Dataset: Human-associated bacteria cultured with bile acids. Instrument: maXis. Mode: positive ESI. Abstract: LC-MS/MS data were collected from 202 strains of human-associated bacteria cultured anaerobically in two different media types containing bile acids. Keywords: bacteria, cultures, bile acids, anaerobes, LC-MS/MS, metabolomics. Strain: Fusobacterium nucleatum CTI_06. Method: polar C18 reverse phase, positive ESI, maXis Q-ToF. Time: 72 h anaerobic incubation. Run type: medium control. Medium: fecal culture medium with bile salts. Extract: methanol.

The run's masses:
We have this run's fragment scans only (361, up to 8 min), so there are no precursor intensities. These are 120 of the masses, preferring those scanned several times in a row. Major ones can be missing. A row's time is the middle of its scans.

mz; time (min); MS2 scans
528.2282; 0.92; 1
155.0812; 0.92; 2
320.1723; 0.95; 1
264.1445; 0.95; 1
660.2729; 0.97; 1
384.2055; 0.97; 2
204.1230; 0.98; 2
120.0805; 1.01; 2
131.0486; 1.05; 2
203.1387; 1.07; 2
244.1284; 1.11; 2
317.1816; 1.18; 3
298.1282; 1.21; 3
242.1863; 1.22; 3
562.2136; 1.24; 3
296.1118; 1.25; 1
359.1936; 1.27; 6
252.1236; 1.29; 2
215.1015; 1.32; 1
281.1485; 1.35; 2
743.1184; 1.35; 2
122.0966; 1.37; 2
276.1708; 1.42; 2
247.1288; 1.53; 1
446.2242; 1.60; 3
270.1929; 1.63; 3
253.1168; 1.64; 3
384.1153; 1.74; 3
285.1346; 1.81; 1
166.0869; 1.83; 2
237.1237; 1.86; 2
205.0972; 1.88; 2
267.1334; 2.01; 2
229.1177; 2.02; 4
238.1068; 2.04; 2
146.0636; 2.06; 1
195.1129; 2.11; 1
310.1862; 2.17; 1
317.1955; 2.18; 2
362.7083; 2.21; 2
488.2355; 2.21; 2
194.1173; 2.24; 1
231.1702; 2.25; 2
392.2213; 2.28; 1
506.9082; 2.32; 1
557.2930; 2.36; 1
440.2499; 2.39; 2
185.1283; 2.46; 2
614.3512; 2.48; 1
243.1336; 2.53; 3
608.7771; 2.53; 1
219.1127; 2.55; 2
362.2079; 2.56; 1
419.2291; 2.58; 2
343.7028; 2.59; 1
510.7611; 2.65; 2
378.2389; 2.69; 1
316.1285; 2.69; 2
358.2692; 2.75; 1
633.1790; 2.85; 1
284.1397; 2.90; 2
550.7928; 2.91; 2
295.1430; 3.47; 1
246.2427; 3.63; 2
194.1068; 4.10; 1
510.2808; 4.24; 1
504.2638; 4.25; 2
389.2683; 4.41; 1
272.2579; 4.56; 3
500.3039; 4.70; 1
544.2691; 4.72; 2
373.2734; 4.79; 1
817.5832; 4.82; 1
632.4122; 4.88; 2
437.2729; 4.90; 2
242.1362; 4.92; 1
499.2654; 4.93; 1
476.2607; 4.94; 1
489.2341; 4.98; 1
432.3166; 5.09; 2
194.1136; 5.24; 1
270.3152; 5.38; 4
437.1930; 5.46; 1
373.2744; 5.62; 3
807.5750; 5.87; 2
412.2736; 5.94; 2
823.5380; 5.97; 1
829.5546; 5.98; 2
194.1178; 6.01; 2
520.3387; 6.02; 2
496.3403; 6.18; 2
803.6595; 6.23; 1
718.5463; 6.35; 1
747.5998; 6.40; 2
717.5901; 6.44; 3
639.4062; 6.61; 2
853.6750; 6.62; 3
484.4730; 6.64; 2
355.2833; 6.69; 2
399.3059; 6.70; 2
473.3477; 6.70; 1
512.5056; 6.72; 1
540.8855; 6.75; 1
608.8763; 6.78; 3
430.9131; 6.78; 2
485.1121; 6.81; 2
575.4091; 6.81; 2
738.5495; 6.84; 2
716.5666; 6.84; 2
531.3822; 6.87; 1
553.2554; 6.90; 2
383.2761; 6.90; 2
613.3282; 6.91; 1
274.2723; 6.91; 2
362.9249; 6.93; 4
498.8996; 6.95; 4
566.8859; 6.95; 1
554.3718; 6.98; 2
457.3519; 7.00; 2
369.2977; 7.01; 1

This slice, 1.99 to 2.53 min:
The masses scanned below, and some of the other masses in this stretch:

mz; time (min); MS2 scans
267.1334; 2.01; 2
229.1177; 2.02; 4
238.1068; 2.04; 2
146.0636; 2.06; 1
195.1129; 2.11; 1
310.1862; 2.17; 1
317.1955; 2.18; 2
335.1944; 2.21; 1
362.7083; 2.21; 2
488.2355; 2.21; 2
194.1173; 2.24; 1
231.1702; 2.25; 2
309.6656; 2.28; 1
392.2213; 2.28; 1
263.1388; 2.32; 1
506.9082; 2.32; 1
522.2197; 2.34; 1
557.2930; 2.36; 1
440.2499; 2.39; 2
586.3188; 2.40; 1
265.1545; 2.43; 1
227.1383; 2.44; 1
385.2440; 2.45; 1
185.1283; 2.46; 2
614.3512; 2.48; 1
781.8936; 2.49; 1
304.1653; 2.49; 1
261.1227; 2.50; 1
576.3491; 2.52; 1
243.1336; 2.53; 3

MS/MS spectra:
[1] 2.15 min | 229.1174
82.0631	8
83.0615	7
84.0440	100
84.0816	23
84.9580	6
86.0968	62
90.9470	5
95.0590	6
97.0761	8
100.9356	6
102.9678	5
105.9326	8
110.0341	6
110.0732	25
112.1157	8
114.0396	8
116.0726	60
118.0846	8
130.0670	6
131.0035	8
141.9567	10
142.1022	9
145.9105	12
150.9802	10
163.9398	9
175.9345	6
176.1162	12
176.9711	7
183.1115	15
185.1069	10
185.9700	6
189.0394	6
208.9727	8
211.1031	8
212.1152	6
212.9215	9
Neutral losses: CH2O2 to 183.1115. Tentative composition C10H17N2O4+. Confidence 0.80.

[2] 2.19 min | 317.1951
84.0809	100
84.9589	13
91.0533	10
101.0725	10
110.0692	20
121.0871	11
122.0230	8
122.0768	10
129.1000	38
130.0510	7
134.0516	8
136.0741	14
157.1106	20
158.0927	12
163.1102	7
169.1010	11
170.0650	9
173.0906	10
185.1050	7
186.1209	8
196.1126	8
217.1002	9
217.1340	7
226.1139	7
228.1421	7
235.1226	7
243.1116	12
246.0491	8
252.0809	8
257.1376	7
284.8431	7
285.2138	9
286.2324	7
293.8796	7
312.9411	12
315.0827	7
By mass alone: 169.1010 C13H13+, 84.0809 C5H10N+. Possible markers: 84.0809 (lysine or pipecolate immonium).

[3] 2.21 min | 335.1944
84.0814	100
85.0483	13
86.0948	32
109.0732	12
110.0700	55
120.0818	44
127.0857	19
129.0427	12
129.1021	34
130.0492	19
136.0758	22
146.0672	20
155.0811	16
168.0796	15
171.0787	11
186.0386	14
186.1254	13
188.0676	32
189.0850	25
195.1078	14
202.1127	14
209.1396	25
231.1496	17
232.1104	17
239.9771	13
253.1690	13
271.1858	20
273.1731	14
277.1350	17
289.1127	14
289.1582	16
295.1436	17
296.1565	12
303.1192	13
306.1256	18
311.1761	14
By mass alone: 130.0492 C5H8NO3+, 84.0814 C5H10N+. Possible markers: 84.0814 (lysine or pipecolate immonium).

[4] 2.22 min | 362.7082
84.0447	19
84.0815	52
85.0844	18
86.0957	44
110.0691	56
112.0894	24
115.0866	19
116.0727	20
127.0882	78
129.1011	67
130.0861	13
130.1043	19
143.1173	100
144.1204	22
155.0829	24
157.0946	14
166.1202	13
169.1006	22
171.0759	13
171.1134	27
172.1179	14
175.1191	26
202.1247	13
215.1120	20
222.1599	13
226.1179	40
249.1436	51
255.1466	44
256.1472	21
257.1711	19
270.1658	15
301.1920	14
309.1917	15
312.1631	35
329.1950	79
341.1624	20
By mass alone: 115.0866 C5H11N2O+, 86.0957 C5H12N+, 84.0815 C5H10N+, 84.0447 C4H6NO+. Possible markers: 86.0957 (leucine or isoleucine immonium), 84.0815 (lysine or pipecolate immonium), 84.0447 (glutamate or glutamine fragment).

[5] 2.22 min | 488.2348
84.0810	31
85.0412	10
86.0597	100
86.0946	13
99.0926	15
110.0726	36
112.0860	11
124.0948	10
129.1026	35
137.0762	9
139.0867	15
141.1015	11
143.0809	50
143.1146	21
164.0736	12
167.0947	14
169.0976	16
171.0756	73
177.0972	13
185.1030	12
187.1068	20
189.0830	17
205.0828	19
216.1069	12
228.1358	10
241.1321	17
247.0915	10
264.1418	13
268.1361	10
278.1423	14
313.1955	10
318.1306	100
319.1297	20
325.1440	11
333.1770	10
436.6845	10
Tentative composition C20H34N5O9+. Confidence 0.66.

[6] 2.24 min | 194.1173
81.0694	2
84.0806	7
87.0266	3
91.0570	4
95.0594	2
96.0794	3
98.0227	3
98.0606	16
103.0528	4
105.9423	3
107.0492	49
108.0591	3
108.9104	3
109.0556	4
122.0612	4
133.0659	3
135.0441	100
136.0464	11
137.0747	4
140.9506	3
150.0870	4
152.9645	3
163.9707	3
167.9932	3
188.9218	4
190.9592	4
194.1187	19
Neutral losses: C3H9N to 135.0441. C11H16NO2+; most likely C11H15NO2 as [M+H]+. No structure assigned. This scan alone may not settle the call. Confidence 0.79.

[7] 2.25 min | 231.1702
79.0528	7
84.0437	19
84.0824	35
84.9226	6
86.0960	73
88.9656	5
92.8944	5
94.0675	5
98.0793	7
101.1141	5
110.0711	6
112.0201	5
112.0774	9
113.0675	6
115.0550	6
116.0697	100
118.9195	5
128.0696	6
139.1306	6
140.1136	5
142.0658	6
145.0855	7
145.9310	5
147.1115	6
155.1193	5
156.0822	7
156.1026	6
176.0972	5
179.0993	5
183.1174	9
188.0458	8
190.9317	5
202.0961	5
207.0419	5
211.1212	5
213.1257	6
C11H23N2O3+; most likely C11H22N2O3 as [M+H]+. No structure assigned. Confidence 0.80. Likely class: Carboxylic acids and derivatives.

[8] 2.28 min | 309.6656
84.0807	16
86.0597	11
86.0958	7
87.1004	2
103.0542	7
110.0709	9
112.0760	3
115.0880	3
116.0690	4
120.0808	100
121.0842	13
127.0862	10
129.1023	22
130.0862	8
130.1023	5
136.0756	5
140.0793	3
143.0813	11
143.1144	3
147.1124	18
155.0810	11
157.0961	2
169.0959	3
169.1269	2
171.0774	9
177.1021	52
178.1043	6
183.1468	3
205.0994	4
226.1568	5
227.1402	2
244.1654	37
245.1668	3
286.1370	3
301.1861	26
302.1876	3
By mass alone: 103.0542 C8H7+, 86.0958 C5H12N+, 86.0597 C4H8NO+, 84.0807 C5H10N+. Possible markers: 84.0807 (lysine or pipecolate immonium).

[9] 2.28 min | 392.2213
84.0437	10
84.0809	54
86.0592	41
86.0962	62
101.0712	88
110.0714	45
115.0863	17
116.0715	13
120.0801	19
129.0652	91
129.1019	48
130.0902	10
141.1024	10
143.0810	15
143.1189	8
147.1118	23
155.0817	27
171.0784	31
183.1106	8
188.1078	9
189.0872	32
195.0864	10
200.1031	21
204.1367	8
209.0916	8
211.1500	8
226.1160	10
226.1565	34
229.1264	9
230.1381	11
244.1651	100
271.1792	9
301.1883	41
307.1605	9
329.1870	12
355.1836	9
By mass alone: 129.0652 C5H9N2O2+, 101.0712 C4H9N2O+, 86.0962 C5H12N+, 86.0592 C4H8NO+, 84.0809 C5H10N+. Possible markers: 86.0962 (leucine or isoleucine immonium), 84.0809 (lysine or pipecolate immonium). Candidate ion formulas, none certain: C17H34N3O5S+ 0.18.

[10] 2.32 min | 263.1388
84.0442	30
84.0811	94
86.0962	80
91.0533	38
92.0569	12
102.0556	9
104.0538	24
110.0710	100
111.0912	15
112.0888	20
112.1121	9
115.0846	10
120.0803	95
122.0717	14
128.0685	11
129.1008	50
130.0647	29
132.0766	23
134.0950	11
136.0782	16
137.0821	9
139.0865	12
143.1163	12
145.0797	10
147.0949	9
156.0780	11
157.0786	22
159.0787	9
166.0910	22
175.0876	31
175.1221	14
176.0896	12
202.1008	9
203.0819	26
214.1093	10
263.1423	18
Neutral losses: C5H7NO3 to 134.0950. Tentative composition C14H19N2O3+. Confidence 0.90.

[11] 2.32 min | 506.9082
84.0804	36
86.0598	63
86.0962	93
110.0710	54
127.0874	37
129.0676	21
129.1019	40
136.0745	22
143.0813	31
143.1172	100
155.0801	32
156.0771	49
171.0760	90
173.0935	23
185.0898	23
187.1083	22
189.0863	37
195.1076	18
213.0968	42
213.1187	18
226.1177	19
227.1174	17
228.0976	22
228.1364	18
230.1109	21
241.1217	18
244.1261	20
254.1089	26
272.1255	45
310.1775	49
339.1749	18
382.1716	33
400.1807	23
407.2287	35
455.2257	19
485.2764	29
By mass alone: 171.0760 C7H11N2O3+, 127.0874 C6H11N2O+, 110.0710 C5H8N3+, 86.0962 C5H12N+, 86.0598 C4H8NO+. Possible markers: 110.0710 (histidine immonium), 86.0962 (leucine or isoleucine immonium).

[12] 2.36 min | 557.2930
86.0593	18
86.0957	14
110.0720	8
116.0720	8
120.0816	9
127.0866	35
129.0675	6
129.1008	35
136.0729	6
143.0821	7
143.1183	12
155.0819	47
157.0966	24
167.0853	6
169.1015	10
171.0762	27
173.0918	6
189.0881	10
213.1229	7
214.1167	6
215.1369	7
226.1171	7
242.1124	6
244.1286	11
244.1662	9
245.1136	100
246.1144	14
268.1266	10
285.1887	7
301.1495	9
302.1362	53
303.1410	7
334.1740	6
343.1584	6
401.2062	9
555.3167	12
C24H41N6O9+; most likely C24H40N6O9 as [M+H]+. No structure assigned. Confidence 0.78.
Possible structures for C24H40N6O9 [M+H]+ (probability):
- 15% CC(C)C(NC(=O)CN)C(=O)NC(C(=O)NCC(=O)N1CCCC1C(=O)NC(CCC(=O)O)C(=O)O)C(C)C (in silico)
- 85% not listed

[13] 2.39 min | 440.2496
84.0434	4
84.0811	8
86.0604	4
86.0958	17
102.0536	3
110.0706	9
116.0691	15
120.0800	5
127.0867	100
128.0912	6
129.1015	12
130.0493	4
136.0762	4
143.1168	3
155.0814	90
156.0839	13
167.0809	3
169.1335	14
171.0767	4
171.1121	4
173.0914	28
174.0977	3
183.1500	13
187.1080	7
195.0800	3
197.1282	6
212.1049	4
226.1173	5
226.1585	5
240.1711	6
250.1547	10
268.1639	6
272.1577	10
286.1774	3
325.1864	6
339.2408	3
[M+H]+ of C20H33N5O6; a weak lead is CC(C)CC(NC(=O)C1CCCN1C(=O)CN)C(=O)NCC(=O)N1CCCC1C(=O)O or something close to it. Confidence 0.51. Likely class: Polypeptides.
Possible structures for C20H33N5O6 [M+H]+ (probability):
- 39% CC(C)CC(NC(=O)C1CCCN1C(=O)CN)C(=O)NCC(=O)N1CCCC1C(=O)O
- 15% CCC(C)C(NC(=O)C1CCCN1C(=O)CN)C(=O)NCC(=O)N1CCCC1C(=O)O
- 46% not listed

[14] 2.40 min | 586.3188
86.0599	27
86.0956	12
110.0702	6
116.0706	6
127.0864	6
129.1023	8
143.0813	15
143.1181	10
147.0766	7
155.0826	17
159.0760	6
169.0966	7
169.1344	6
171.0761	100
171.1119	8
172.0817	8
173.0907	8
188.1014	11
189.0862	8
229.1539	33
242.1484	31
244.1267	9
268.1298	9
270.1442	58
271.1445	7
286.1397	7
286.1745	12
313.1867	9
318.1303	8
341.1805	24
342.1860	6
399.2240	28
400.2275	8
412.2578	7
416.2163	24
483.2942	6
C25H44N7O9+; most likely C25H43N7O9 as [M+H]+. No structure assigned. Confidence 0.80.

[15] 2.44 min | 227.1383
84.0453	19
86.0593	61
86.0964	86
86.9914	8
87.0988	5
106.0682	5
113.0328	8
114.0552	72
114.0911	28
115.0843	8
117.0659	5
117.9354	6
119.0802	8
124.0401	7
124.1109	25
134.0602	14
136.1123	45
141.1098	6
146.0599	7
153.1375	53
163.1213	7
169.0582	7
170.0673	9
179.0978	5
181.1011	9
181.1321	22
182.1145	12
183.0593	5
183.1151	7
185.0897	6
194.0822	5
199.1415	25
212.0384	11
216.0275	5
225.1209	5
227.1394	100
Neutral losses: CH2O2 to 181.1321, C2H2O3 to 153.1375. [M+H]+ of C11H18N2O3; a weak lead is cyclo(L-Leu-L-4-Hyp), CC(C)CC1NC(=O)C2CC(O)CN2C1=O or something close to it. Confidence 0.54. Likely class: Carboxylic acids and derivatives. This scan alone may not settle the call.
Possible structures for C11H18N2O3 [M+H]+ (probability):
- 34% cyclo(L-Leu-L-4-Hyp), CC(C)CC1NC(=O)C2CC(O)CN2C1=O
- 13% cyclo(2-Hydroxy-Pro-Leu), CC(C)CC1NC(=O)C2(O)CCCN2C1=O
- 7% Staphyloamide A, CCC(C)C1NC(=O)C2(O)CCCN2C1=O
- 5% CCC(C)C1NC(=O)C2CC(O)CN2C1=O
- 41% not listed

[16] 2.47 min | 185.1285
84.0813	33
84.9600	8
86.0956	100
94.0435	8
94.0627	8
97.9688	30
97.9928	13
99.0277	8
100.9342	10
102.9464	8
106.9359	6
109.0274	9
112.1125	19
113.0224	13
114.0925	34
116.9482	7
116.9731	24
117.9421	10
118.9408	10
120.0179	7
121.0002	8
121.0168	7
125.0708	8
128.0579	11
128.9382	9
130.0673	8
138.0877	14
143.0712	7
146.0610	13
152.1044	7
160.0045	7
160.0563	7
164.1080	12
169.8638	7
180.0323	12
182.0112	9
Tentative composition C9H17N2O2+.

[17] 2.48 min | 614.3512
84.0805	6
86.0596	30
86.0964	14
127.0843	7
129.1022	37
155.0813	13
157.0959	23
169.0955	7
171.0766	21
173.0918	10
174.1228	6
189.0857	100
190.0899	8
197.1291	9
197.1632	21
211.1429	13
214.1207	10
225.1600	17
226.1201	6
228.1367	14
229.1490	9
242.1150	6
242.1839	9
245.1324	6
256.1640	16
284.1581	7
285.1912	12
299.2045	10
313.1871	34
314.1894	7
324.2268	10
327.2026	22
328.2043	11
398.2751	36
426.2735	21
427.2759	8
C27H48N7O9+; most likely C27H47N7O9 as [M+H]+. No structure assigned. Confidence 0.86.

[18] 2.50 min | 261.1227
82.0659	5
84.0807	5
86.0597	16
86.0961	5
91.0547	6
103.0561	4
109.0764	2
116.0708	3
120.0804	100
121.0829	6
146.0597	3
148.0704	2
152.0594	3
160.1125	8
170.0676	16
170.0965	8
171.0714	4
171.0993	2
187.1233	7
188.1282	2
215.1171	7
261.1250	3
[M+H]+ of C14H16N2O3; best candidate, uncertain: cyclo(Phe-4-Hyp), O=C1C(Cc2ccccc2)N=C(O)C2CC(O)CN12. Confidence 0.53. Likely class: Carboxylic acids and derivatives.
Possible structures for C14H16N2O3 [M+H]+ (probability):
- 53% cyclo(Phe-4-Hyp), O=C1C(Cc2ccccc2)N=C(O)C2CC(O)CN12
- 12% cyclo(-L-Phe-D-6-Hyp), O=C1C(Cc2ccccc2)N=C(O)C2(O)CCCN12
- 7% 3S-hydroxylcyclo(S-Pro-S-Phe), O=C1NC(Cc2ccccc2)C(=O)N2C(O)CCC12
- 4% O=C1NC(Cc2ccccc2)C(=O)N2CCC(O)C12
- 24% not listed

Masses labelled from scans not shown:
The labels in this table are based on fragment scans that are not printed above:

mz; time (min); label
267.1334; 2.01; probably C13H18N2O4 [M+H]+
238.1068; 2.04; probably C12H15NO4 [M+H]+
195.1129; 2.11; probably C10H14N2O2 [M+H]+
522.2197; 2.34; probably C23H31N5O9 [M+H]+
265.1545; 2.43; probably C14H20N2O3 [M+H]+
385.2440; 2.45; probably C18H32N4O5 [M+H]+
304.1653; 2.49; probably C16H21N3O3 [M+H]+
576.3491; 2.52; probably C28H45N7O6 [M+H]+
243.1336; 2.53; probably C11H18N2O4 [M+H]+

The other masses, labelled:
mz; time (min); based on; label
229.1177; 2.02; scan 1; tentatively C10H17N2O4+
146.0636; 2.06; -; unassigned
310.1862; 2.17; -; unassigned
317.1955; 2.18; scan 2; unassigned
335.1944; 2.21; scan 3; unassigned
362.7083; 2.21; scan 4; unassigned
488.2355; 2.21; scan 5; tentatively C20H34N5O9+
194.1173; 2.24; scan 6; probably C11H15NO2 [M+H]+
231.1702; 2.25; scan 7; probably C11H22N2O3 [M+H]+
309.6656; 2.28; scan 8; unassigned
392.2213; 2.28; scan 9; unassigned
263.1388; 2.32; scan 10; tentatively C14H19N2O3+
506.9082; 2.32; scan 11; unassigned
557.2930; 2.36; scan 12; probably C24H40N6O9 [M+H]+
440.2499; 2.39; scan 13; tentatively CC(C)CC(NC(=O)C1CCCN1C(=O)CN)C(=O)NCC(=O)N1CCCC1C(=O)O or an isomer, C20H33N5O6 [M+H]+
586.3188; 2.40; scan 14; probably C25H43N7O9 [M+H]+
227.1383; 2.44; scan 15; tentatively cyclo(L-Leu-L-4-Hyp) or an isomer, C11H18N2O3 [M+H]+
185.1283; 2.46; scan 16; tentatively C9H17N2O2+
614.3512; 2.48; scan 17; probably C27H47N7O9 [M+H]+
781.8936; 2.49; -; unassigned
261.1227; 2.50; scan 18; tentatively cyclo(Phe-4-Hyp), C14H16N2O3 [M+H]+